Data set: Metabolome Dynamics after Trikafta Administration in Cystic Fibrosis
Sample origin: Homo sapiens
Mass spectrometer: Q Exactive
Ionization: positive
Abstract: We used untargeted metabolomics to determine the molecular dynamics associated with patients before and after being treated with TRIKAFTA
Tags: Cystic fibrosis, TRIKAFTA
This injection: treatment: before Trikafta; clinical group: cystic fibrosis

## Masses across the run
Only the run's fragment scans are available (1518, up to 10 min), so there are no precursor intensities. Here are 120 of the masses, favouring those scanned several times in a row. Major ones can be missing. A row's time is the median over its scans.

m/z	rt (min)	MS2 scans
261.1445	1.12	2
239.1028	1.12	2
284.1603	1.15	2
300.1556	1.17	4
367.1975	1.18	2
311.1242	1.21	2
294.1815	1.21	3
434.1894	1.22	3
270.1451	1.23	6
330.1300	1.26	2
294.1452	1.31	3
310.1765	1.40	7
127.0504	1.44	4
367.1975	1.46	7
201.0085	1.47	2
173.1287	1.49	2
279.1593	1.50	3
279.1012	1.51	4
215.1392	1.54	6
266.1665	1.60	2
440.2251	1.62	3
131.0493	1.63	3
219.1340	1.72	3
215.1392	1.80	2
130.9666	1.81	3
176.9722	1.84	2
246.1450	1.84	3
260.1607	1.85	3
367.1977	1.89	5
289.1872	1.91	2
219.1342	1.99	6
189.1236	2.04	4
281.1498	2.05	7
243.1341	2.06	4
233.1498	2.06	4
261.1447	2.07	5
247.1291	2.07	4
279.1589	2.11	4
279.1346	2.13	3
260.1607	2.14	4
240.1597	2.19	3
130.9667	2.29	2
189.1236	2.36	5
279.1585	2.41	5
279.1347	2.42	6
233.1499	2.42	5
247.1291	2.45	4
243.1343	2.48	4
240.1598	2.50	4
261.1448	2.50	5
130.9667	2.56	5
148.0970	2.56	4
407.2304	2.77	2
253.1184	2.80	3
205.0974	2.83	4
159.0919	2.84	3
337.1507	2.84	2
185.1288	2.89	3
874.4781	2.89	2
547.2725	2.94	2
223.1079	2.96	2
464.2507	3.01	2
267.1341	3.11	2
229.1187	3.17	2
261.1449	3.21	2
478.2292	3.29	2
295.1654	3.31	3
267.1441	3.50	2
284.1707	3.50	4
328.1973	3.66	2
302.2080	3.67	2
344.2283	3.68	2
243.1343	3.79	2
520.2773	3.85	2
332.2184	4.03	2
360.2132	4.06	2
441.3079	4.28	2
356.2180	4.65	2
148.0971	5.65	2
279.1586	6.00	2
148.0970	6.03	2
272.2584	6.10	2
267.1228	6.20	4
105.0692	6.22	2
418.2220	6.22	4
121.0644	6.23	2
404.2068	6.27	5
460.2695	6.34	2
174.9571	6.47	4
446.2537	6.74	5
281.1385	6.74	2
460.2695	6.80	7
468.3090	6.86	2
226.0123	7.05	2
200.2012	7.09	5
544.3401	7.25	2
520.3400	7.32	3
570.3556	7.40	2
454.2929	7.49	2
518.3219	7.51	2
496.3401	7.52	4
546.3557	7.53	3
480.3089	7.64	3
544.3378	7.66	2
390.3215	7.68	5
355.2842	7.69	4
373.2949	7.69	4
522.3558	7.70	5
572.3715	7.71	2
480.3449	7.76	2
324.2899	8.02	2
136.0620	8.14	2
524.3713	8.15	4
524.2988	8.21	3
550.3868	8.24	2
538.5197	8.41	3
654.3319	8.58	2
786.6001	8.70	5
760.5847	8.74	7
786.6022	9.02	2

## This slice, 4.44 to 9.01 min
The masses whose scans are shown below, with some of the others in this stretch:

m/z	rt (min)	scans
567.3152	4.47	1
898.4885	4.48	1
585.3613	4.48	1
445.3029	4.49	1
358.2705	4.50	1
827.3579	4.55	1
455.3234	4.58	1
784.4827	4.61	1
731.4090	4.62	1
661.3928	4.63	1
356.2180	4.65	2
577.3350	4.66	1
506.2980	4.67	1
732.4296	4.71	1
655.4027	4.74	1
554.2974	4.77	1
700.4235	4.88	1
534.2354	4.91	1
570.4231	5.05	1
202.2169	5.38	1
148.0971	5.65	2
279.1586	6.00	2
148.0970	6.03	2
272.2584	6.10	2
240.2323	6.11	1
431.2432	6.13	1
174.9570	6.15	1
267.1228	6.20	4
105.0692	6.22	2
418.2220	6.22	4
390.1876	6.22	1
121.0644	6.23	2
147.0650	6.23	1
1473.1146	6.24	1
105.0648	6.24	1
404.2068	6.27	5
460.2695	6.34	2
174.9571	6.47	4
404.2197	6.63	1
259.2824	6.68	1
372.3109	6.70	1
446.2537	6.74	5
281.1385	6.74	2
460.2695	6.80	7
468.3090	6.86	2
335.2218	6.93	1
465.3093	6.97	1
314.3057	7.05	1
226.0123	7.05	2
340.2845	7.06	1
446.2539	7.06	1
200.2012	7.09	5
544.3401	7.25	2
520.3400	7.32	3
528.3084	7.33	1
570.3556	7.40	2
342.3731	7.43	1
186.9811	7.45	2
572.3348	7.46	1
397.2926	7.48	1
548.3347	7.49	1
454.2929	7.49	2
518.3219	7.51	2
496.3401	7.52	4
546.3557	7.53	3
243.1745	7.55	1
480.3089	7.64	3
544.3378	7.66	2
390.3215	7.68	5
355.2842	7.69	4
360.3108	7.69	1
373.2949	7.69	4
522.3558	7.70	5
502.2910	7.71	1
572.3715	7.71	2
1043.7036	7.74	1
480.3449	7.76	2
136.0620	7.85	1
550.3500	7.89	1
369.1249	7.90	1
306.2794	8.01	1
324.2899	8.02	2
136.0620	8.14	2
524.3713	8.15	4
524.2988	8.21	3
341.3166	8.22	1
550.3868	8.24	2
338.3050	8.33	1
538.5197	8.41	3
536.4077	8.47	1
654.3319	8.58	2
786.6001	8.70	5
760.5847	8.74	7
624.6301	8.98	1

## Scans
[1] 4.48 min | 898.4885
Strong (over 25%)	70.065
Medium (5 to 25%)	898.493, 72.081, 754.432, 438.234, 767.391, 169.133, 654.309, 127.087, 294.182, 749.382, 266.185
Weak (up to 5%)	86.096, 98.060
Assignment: Ion C40H68N9O14+, likely [M+H]+ of C40H67N9O14; structure open. Class: Polypeptides.
Peaks:
  898.493 C40H68N9O14+ precursor
  754.432 C30H60N9O13+
  749.382 C34H53N8O11+
  654.309 C28H44N7O11+
  294.182 C15H24N3O3+
  169.133 C9H17N2O+
  127.087 C6H11N2O+
  86.096 C5H12N+
  72.081 C4H10N+
  70.065 C4H8N+

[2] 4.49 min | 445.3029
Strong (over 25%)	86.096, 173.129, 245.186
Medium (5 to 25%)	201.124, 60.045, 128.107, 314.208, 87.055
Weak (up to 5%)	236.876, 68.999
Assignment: Ion C21H41N4O6+, likely [M+H]+ of C21H40N4O6; structure open.
Peaks:
  314.208 C15H28N3O4+
  245.186 C12H25N2O3+
  201.124 C9H17N2O3+
  173.129 C8H17N2O2+
  128.107 C7H14NO+
  87.055 C3H7N2O+
  86.096 C5H12N+
  60.045 C2H6NO+

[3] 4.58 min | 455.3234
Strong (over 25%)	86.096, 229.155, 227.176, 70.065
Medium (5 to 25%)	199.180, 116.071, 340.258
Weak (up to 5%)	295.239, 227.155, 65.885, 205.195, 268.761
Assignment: Ion C23H43N4O5+, likely [M+H]+ of C23H42N4O5; structure open. Class: Polypeptides.
Peaks:
  295.239 C17H31N2O2+
  229.155 C11H21N2O3+
  227.176 C12H23N2O2+
  199.180 C11H23N2O+
  116.071 C5H10NO2+
  86.096 C5H12N+
  70.065 C4H8N+

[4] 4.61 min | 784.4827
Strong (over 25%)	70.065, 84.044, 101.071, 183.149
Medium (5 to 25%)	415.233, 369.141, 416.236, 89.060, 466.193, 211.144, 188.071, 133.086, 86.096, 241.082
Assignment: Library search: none. No confident formula. Fragments with one fitting formula: 133.086 C6H13O3+, 101.071 C4H9N2O+, 89.060 C4H9O2+, 86.096 C5H12N+, 84.044 C4H6NO+, 70.065 C4H8N+. Commonly read as 84.044 (glutamate or glutamine fragment), 70.065 (proline immonium), though other structures fit.

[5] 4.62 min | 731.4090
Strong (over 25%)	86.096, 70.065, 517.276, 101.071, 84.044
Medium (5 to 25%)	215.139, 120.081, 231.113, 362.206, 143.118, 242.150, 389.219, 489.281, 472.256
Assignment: Ion C35H55N8O9+, likely [M+H]+ of C35H54N8O9; structure open. Class: Polypeptides.
Peaks:
  517.276 C25H37N6O6+
  472.256 C24H34N5O5+
  242.150 C11H20N3O3+
  231.113 C13H15N2O2+
  215.139 C10H19N2O3+
  143.118 C7H15N2O+
  120.081 C8H10N+
  101.071 C4H9N2O+
  86.096 C5H12N+
  84.044 C4H6NO+
  70.065 C4H8N+

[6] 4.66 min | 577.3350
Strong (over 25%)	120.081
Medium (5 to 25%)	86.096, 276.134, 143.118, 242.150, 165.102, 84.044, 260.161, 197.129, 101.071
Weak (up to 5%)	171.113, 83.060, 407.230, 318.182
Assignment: Ion C28H45N6O7+, likely [M+H]+ of C28H44N6O7; structure open. Class: Polypeptides.
Peaks:
  276.134 C14H18N3O3+
  260.161 C11H22N3O4+
  242.150 C11H20N3O3+
  197.129 C10H17N2O2+
  171.113 C8H15N2O2+
  165.102 C9H13N2O+
  143.118 C7H15N2O+
  120.081 C8H10N+
  101.071 C4H9N2O+
  86.096 C5H12N+
  84.044 C4H6NO+
  83.060 C4H7N2+

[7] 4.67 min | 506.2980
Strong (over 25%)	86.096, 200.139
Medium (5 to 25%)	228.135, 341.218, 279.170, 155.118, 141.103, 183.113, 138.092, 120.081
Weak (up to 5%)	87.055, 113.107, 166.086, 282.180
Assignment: Ion C25H40N5O6+, likely [M+H]+ of C25H39N5O6; structure open.
Peaks:
  341.218 C16H29N4O4+
  279.170 C15H23N2O3+
  228.135 C10H18N3O3+
  200.139 C9H18N3O2+
  183.113 C9H15N2O2+
  155.118 C8H15N2O+
  141.103 C7H13N2O+
  138.092 C8H12NO+
  120.081 C8H10N+
  113.107 C6H13N2+
  87.055 C3H7N2O+
  86.096 C5H12N+

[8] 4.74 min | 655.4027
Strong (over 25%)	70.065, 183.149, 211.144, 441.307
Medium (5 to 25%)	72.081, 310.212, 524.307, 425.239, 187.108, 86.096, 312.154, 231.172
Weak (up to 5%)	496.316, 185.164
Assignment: Ion C31H55N6O9+, likely [M+H]+ of C31H54N6O9; structure open.
Peaks:
  524.307 C25H42N5O7+
  496.316 C29H42N3O4+
  425.239 C20H33N4O6+
  310.212 C16H28N3O3+
  211.144 C11H19N2O2+
  187.108 C8H15N2O3+
  185.164 C10H21N2O+
  183.149 C10H19N2O+
  86.096 C5H12N+
  72.081 C4H10N+
  70.065 C4H8N+

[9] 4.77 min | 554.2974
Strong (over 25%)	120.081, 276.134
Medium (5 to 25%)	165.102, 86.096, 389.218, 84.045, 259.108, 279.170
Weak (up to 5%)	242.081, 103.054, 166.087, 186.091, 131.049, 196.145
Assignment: Ion C29H40N5O6+, likely [M+H]+ of C29H39N5O6; structure open. Class: Polypeptides.
Peaks:
  389.218 C20H29N4O4+
  279.170 C15H23N2O3+
  276.134 C14H18N3O3+
  259.108 C14H15N2O3+
  165.102 C9H13N2O+
  120.081 C8H10N+
  86.096 C5H12N+
  84.045 C4H6NO+
Chance of each structure for C29H39N5O6 [M+H]+:
  CC(C)CC(NC(=O)C(CCC(N)=O)NC(=O)C(N)Cc1ccccc1)C(=O)NC(Cc1ccccc1)C(=O)O (in silico): 11%
  CCC(C)C(NC(=O)C(CCC(N)=O)NC(=O)C(N)Cc1ccccc1)C(=O)NC(Cc1ccccc1)C(=O)O (in silico): 6%
  none of these: 83%

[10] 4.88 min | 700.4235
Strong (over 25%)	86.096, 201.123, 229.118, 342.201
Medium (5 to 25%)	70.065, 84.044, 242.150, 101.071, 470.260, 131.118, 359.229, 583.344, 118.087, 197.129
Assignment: Ion C32H58N7O10+, likely [M+H]+ of C32H57N7O10; structure open. Class: Carboxylic acids and derivatives.
Peaks:
  583.344 C27H47N6O8+
  470.260 C21H36N5O7+
  359.229 C16H31N4O5+
  242.150 C11H20N3O3+
  229.118 C10H17N2O4+
  201.123 C9H17N2O3+
  197.129 C10H17N2O2+
  131.118 C6H15N2O+
  118.087 C5H12NO2+
  101.071 C4H9N2O+
  86.096 C5H12N+
  84.044 C4H6NO+
  70.065 C4H8N+

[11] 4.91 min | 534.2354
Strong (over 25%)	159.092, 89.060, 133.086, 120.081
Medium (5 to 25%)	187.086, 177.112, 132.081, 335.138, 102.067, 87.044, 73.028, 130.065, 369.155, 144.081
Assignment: Ion C28H32N5O6+, likely [M+H]+ of C28H31N5O6; structure open.
Peaks:
  369.155 C19H21N4O4+
  335.138 C18H17N5O2+•
  187.086 C11H11N2O+
  159.092 C10H11N2+
  144.081 C10H10N+
  132.081 C9H10N+
  130.065 C9H8N+
  120.081 C8H10N+
  87.044 C4H7O2+
  73.028 C3H5O2+

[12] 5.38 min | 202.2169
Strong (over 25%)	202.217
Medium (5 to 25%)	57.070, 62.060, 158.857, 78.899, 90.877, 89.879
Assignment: Tentative composition C12H28NO+.

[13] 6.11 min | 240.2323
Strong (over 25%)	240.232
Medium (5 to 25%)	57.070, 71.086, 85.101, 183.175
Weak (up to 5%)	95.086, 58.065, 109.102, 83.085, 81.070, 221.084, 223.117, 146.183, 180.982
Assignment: Composition C15H30NO+; not identified further.
Peaks:
  240.232 C15H30NO+ precursor
  183.175 C12H23O+ (C3H7N lost)
  109.102 C8H13+
  95.086 C7H11+
  85.101 C6H13+
  83.085 C6H11+
  81.070 C6H9+
  71.086 C5H11+
  58.065 C3H8N+
  57.070 C4H9+

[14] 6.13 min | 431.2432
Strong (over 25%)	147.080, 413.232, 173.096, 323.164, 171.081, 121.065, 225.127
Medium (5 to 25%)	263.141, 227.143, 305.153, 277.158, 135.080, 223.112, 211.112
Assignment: Budesonide, CCCC1OC2CC3C4CCC5=CC(=O)C=CC5(C)C4C(O)CC3(C)C2(C(=O)CO)O1 or a close isomer (C25H34O6, [M+H]+). Class: Steroids and steroid derivatives.
Peaks:
  413.232 C25H33O5+ (H2O lost)
  227.143 C16H19O+
  225.127 C16H17O+
  223.112 C16H15O+
  211.112 C15H15O+
  173.096 C12H13O+
  171.081 C12H11O+
  147.080 C10H11O+
  135.080 C9H11O+
  121.065 C8H9O+
Chance of each structure for C25H34O6 [M+H]+:
  Budesonide, CCCC1OC2CC3C4CCC5=CC(=O)C=CC5(C)C4C(O)CC3(C)C2(C(=O)CO)O1: 32%
  CCCC1OCC2(O)C(=O)C3(C)CC(O)C4C(CCC5=CC(=O)C=CC54C)C3CC2O1: 11%
  CCCC1OC2CC3C4CCC5=CC(=O)C=CC5(C)C4C(O)CC3(C)C(=O)C2(CO)O1: 8%
  CCCC1OC2(CC3C4CCC5=CC(=O)C=CC5(C)C4C(O)CC3(C)C2C(=O)CO)O1: 7%
  CC12C=CC(=O)C=C1CCC1C2C(O)CC2(C)C1CC1OCCCCOC12C(=O)CO: 4%
  none of these: 38%

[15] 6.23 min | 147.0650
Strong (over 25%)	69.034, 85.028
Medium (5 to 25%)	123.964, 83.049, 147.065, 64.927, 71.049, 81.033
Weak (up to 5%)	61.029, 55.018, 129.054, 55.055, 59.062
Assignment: Composition C6H11O4+; not identified further. Class: Organooxygen compounds.
Peaks:
  147.065 C6H11O4+ precursor
  129.054 C6H9O3+ (H2O lost)
  85.028 C4H5O2+ (C2H6O2 lost)
  83.049 C5H7O+ (CH2O2 + H2O lost)
  81.033 C5H5O+
  71.049 C4H7O+ (C2H4O3 lost)
  69.034 C4H5O+ (C2H6O3 lost)
  61.029 C2H5O2+ (C4H6O2 lost)
  55.018 C3H3O+ (C3H8O3 lost)
Chance of each structure:
  Arabino-2-deoxyhexose, OCC1OC(O)CC(O)C1O as [M+H-H2O]+: 21%
  Isosorbide, OC1COC2C(O)COC12 as [M+H]+: 19%
  2-[(1R)-1,2-dihydroxyethyl]oxolane-3,4-diol, OCC(O)C1OCC(O)C1O as [M+H-H2O]+: 13%
  1,5-anhydro-glucitol, OCC1OCC(O)C(O)C1O as [M+H-H2O]+: 10%
  2-deoxyglucose, O=CCC(O)C(O)C(O)CO as [M+H-H2O]+: 3%
  none of these: 34%

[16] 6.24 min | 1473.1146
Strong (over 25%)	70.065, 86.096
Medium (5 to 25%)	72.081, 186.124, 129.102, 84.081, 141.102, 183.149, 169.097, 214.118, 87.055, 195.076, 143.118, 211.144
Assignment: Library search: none. No confident formula. Fragments with one fitting formula: 169.097 C8H13N2O2+, 143.118 C7H15N2O+, 141.102 C7H13N2O+, 129.102 C6H13N2O+, 87.055 C3H7N2O+, 86.096 C5H12N+, 84.081 C5H10N+, 72.081 C4H10N+, 70.065 C4H8N+. Commonly read as 86.096 (leucine or isoleucine immonium), 70.065 (proline immonium), though other structures fit.

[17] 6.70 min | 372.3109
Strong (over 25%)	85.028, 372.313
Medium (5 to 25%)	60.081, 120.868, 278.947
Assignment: Composition C21H42NO4+; not identified further. Class: Fatty Acyls.
Peaks:
  372.313 C21H42NO4+ precursor
  85.028 C4H5O2+
  60.081 C3H10N+

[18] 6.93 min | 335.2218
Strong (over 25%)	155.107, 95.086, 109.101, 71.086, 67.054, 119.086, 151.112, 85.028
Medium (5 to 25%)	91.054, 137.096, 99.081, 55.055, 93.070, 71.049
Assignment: Composition C20H31O4+; not identified further.
Peaks:
  155.107 C9H15O2+
  151.112 C10H15O+
  137.096 C9H13O+
  119.086 C9H11+
  109.101 C8H13+
  99.081 C6H11O+
  95.086 C7H11+
  93.070 C7H9+
  91.054 C7H7+
  85.028 C4H5O2+
  71.086 C5H11+
  71.049 C4H7O+
  67.054 C5H7+
  55.055 C4H7+

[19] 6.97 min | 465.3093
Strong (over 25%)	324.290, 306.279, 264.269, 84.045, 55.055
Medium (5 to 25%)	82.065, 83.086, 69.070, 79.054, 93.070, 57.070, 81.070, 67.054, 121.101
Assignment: Likely the lipid PE-Cer 20:1;O2 (C22H45N2O6P, [M+H]+).
Peaks:
  324.290 C20H38NO2+
  306.279 C20H36NO+
  264.269 C18H34N+
  121.101 C9H13+
  93.070 C7H9+
  84.045 C4H6NO+
  83.086 C6H11+
  82.065 C5H8N+
  81.070 C6H9+
  79.054 C6H7+
  69.070 C5H9+
  67.054 C5H7+
  57.070 C4H9+
  55.055 C4H7+

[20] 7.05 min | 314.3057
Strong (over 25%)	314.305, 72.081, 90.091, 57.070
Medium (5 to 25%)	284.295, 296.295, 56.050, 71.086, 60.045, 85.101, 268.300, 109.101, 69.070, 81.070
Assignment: Composition C19H40NO2+; not identified further.
Peaks:
  314.305 C19H40NO2+ precursor
  296.295 C19H38NO+ (H2O lost)
  284.295 C18H38NO+ (CH2O lost)
  268.300 C18H38N+ (CH2O2 lost)
  109.101 C8H13+
  90.091 C4H12NO+
  85.101 C6H13+
  81.070 C6H9+
  72.081 C4H10N+
  71.086 C5H11+
  69.070 C5H9+
  60.045 C2H6NO+
  57.070 C4H9+
  56.050 C3H6N+

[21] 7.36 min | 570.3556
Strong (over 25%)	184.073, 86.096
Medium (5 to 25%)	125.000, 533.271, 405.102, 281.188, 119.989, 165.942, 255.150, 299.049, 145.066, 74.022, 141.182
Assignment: Composition C30H53NO7P+; not identified further. Class: Glycerophospholipids.
Peaks:
  281.188 C13H30O4P+
  184.073 C5H15NO4P+
  125.000 C2H6O4P+
  86.096 C5H12N+

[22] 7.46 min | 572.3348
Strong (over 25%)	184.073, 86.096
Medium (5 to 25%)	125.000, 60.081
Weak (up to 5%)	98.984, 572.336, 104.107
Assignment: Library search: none. Tentative formulas, best first: C29H51NO8P+ 0.88; C34H47NNaO5+ 0.08. Top candidate: [M+H]+ of C29H50NO8P. Assuming C29H51NO8P+: assigned ions: 184.073 C5H15NO4P+, 125.000 C2H6O4P+, 86.096 C5H12N+, 60.081 C3H10N+.

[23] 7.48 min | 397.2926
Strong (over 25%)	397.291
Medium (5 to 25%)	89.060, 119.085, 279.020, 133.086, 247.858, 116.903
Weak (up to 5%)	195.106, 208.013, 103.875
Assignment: Composition C21H42NaO5+; not identified further. This ion alone may not settle the call.

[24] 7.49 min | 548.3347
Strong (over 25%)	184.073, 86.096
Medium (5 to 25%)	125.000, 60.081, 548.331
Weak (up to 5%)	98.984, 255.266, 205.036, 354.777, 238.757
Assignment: Composition C27H51NO8P+; not identified further.
Peaks:
  548.331 C27H51NO8P+ precursor
  184.073 C5H15NO4P+
  125.000 C2H6O4P+
  98.984 H4O4P+
  86.096 C5H12N+
  60.081 C3H10N+

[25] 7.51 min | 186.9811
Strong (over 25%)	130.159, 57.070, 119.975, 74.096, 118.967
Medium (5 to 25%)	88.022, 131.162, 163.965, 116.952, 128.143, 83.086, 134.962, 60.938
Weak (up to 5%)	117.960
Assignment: Reads as inorganic or metal-containing ion. A better scan would help confirm this.

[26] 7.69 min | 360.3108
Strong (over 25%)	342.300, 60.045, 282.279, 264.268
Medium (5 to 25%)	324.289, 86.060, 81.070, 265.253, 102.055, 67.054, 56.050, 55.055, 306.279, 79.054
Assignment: Lipid Cer 20:0;O3 (C20H41NO4, [M+H]+), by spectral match. Only the total of carbons and double bonds is known. Belongs to ceramide.
Peaks:
  342.300 C20H40NO3+ (H2O lost)
  324.289 C20H38NO2+ (2 H2O lost)
  306.279 C20H36NO+ (3 H2O lost)
  282.279 C18H36NO+ (C2H6O3 lost)
  265.253 C18H33O+
  264.268 C18H34N+
  102.055 C4H8NO2+
  86.060 C4H8NO+
  81.070 C6H9+
  79.054 C6H7+
  67.054 C5H7+
  60.045 C2H6NO+
  56.050 C3H6N+
  55.055 C4H7+

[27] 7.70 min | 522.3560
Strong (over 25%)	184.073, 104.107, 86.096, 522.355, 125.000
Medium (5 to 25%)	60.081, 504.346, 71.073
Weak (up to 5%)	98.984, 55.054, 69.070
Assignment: lysophosphatidylcholine; LPC 18:1; C26H52NO7P; [M+H]+.
Peaks:
  522.355 C26H53NO7P+ precursor
  504.346 C26H51NO6P+ (H2O lost)
  184.073 C5H15NO4P+
  125.000 C2H6O4P+
  104.107 C5H14NO+
  86.096 C5H12N+
  60.081 C3H10N+

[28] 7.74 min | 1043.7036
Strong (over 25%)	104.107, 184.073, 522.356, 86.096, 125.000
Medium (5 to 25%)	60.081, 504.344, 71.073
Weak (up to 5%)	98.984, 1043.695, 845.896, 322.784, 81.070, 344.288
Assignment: Comes out with scan 27, and together they fit one molecule, C26H52NO7P, as [M+H]+ there and [2M+H]+ here. The ion is then C52H105N2O14P2+.
Peaks:
  1043.695 C52H105N2O14P2+ precursor
  504.344 C26H51NO6P+
  184.073 C5H15NO4P+
  125.000 C2H6O4P+
  104.107 C5H14NO+
  98.984 H4O4P+
  86.096 C5H12N+
  60.081 C3H10N+

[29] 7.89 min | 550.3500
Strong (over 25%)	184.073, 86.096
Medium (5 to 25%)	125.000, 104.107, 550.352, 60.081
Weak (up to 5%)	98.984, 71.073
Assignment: Composition C27H53NO8P+; not identified further. Class: Glycerophospholipids.
Peaks:
  550.352 C27H53NO8P+ precursor
  184.073 C5H15NO4P+
  125.000 C2H6O4P+
  104.107 C5H14NO+
  86.096 C5H12N+
  60.081 C3H10N+

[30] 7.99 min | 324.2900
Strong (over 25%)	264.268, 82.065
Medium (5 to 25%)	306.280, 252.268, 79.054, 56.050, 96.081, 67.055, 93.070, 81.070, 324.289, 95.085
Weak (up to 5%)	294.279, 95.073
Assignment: C20H39NO3, seen as [M+H-H2O]+: Cer 18:1;O2/2:0. Belongs to ceramide.
Peaks:
  324.289 C20H38NO2+ precursor
  306.280 C20H36NO+ (H2O lost)
  294.279 C19H36NO+ (CH2O lost)
  264.268 C18H34N+ (C2H4O2 lost)
  96.081 C6H10N+
  95.085 C7H11+
  93.070 C7H9+
  82.065 C5H8N+
  81.070 C6H9+
  79.054 C6H7+
  67.055 C5H7+
  56.050 C3H6N+

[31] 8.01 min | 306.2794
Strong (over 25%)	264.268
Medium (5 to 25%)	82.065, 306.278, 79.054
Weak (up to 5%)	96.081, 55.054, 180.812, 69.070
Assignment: Elutes with scan 30, and together they fit one molecule, C20H39NO3, as [M+H-H2O]+ there and [M+H-2H2O]+ here. So this ion is probably C20H36NO+.
Peaks:
  306.278 C20H36NO+ precursor
  264.268 C18H34N+ (C2H2O lost)
  96.081 C6H10N+
  82.065 C5H8N+
  79.054 C6H7+
  55.054 C4H7+

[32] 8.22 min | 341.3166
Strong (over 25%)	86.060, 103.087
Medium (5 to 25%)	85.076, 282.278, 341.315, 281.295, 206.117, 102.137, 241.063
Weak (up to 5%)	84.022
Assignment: Ion C20H41N2O2+, likely [M+H]+ of C20H40N2O2; structure open.
Peaks:
  341.315 C20H41N2O2+ precursor
  281.295 C18H37N2+ (C2H4O2 lost)
  103.087 C4H11N2O+
  86.060 C4H8NO+
  85.076 C4H9N2+
Chance of each structure for C20H40N2O2 [M+H]+:
  CCCCCCCCCCCCCCCC(=O)NCCNC(C)=O (in silico): 20%
  none of these: 80%

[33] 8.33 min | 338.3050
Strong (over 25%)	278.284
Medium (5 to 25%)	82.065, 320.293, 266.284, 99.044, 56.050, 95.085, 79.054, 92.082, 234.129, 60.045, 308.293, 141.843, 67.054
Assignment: Likely the lipid Cer 21:1;O2 (C21H41NO3, [M+H-H2O]+).
Peaks:
  278.284 C19H36N+ (C2H4O2 lost)
  266.284 C18H36N+ (C3H4O2 lost)
  99.044 C5H7O2+
  95.085 C7H11+
  82.065 C5H8N+
  79.054 C6H7+
  67.054 C5H7+
  60.045 C2H6NO+
  56.050 C3H6N+

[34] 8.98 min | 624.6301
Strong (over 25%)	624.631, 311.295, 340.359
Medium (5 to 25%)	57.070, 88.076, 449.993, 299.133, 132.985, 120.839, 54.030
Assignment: Composition C40H82NO3+; not identified further.
Peaks:
  624.631 C40H82NO3+ precursor
  340.359 C22H46NO+
  311.295 C20H39O2+
  88.076 C4H10NO+
  57.070 C4H9+
Chance of each structure for C40H81NO3 [M+H]+:
  2-[2-hydroxyethyl(octadecyl)amino]ethyl octadecanoate, CCCCCCCCCCCCCCCCCCN(CCO)CCOC(=O)CCCCCCCCCCCCCCCCC: 22%
  none of these: 78%

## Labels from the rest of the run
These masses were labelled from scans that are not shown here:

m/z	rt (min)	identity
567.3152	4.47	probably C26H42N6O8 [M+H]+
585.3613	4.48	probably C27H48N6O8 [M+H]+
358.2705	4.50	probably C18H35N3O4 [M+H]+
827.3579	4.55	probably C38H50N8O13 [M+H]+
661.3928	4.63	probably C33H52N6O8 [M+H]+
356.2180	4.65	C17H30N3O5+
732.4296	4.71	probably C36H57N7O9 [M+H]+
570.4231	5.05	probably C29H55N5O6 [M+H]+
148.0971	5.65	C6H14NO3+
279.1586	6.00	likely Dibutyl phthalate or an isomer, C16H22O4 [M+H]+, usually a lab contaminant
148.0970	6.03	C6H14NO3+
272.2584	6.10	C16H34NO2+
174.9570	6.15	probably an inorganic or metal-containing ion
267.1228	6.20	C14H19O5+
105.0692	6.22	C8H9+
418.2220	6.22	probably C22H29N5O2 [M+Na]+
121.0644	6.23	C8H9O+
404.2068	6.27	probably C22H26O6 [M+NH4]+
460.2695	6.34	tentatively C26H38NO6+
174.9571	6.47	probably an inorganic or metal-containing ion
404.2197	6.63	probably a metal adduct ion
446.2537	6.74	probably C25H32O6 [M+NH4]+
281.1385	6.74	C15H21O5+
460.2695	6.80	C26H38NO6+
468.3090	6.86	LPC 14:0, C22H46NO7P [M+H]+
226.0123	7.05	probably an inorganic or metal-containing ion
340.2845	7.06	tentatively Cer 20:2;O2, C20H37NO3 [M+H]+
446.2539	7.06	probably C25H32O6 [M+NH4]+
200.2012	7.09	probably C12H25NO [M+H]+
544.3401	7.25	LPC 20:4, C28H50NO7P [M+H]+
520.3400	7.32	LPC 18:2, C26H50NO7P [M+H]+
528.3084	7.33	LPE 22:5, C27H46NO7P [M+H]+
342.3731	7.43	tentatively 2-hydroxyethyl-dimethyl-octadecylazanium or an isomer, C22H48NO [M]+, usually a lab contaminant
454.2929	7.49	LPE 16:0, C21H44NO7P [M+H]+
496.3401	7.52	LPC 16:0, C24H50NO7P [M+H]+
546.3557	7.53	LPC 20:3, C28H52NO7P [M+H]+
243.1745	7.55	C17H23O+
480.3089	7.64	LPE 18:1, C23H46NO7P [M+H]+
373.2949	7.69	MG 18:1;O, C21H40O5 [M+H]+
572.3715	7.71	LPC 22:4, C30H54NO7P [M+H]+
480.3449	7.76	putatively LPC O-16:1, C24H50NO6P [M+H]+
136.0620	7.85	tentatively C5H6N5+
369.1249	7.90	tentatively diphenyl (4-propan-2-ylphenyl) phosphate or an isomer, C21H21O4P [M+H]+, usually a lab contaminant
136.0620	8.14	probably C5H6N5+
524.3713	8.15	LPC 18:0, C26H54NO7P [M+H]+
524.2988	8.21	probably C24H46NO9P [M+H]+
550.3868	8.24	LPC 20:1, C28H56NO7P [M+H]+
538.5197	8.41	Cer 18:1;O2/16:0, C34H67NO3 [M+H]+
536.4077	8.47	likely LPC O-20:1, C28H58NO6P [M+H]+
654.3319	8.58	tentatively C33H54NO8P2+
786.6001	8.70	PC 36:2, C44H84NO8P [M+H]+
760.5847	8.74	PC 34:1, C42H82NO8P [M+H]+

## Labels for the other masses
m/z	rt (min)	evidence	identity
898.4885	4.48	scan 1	probably C40H67N9O14 [M+H]+
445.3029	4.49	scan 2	probably C21H40N4O6 [M+H]+
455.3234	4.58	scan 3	probably C23H42N4O5 [M+H]+
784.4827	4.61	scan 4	unassigned
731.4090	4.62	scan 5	probably C35H54N8O9 [M+H]+
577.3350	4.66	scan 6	probably C28H44N6O7 [M+H]+
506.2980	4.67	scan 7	probably C25H39N5O6 [M+H]+
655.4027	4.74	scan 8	probably C31H54N6O9 [M+H]+
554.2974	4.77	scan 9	probably C29H39N5O6 [M+H]+
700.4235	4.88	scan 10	probably C32H57N7O10 [M+H]+
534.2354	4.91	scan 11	probably C28H31N5O6 [M+H]+
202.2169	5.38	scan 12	tentatively C12H28NO+
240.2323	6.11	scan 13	C15H30NO+
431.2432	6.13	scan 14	Budesonide or an isomer, C25H34O6 [M+H]+
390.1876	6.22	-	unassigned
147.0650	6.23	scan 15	C6H11O4+
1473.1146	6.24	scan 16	unassigned
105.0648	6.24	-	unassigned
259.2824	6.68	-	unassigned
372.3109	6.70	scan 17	C21H42NO4+
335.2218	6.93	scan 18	C20H31O4+
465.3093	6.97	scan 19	likely PE-Cer 20:1;O2, C22H45N2O6P [M+H]+
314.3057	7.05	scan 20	C19H40NO2+
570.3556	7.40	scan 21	C30H53NO7P+
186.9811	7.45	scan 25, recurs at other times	probably an inorganic or metal-containing ion (perhaps background, or a peak's tail)
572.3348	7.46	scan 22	unassigned
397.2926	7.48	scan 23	probably C21H42NaO5+
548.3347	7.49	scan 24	C27H51NO8P+
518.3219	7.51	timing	probably [M+Na]+ of the molecule that gives 496.3401 (LPC 16:0)
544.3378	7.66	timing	probably [M+Na]+ of the molecule that gives 522.3558 (LPC 18:1)
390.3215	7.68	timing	probably [M+NH4]+ of the molecule that gives 373.2949 (MG 18:1;O)
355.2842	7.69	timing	probably [M+H-H2O]+ of the molecule that gives 373.2949 (MG 18:1;O)
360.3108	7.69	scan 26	putatively Cer 20:0;O3, C20H41NO4 [M+H]+
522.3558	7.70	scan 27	LPC 18:1, C26H52NO7P [M+H]+
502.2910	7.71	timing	probably [M+Na]+ of the molecule that gives 480.3089 (LPE 18:1)
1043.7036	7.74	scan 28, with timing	probably [2M+H]+ of the molecule that gives 522.3558 (LPC 18:1)
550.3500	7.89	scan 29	C27H53NO8P+
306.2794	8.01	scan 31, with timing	probably [M+H-2H2O]+ of the molecule that gives 324.2899 (putatively Cer 18:1;O2/2:0)
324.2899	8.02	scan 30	putatively Cer 18:1;O2/2:0, C20H39NO3 [M+H-H2O]+
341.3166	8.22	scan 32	probably C20H40N2O2 [M+H]+
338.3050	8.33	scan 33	likely Cer 21:1;O2, C21H41NO3 [M+H-H2O]+
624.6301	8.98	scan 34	C40H82NO3+

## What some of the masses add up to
- At 7.52 min, 2 masses probably come from one molecule, LPC 16:0 (C24H50NO7P): 496.3401 [M+H]+ and 518.3219 [M+Na]+.
- At 7.64 min, 2 masses probably come from one molecule, LPE 18:1 (C23H46NO7P): 480.3089 [M+H]+ and 502.2910 [M+Na]+.
- At 7.69 min, 3 masses probably come from one molecule, MG 18:1;O (C21H40O5): 373.2949 [M+H]+, 390.3215 [M+NH4]+ and 355.2842 [M+H-H2O]+.
- At 7.70 min, 3 masses probably come from one molecule, LPC 18:1 (C26H52NO7P): 522.3558 [M+H]+, 544.3378 [M+Na]+ and 1043.7036 [2M+H]+.
- At 8.02 min, 2 masses probably come from one molecule, putatively Cer 18:1;O2/2:0 (C20H39NO3): 324.2899 [M+H-H2O]+ and 306.2794 [M+H-2H2O]+.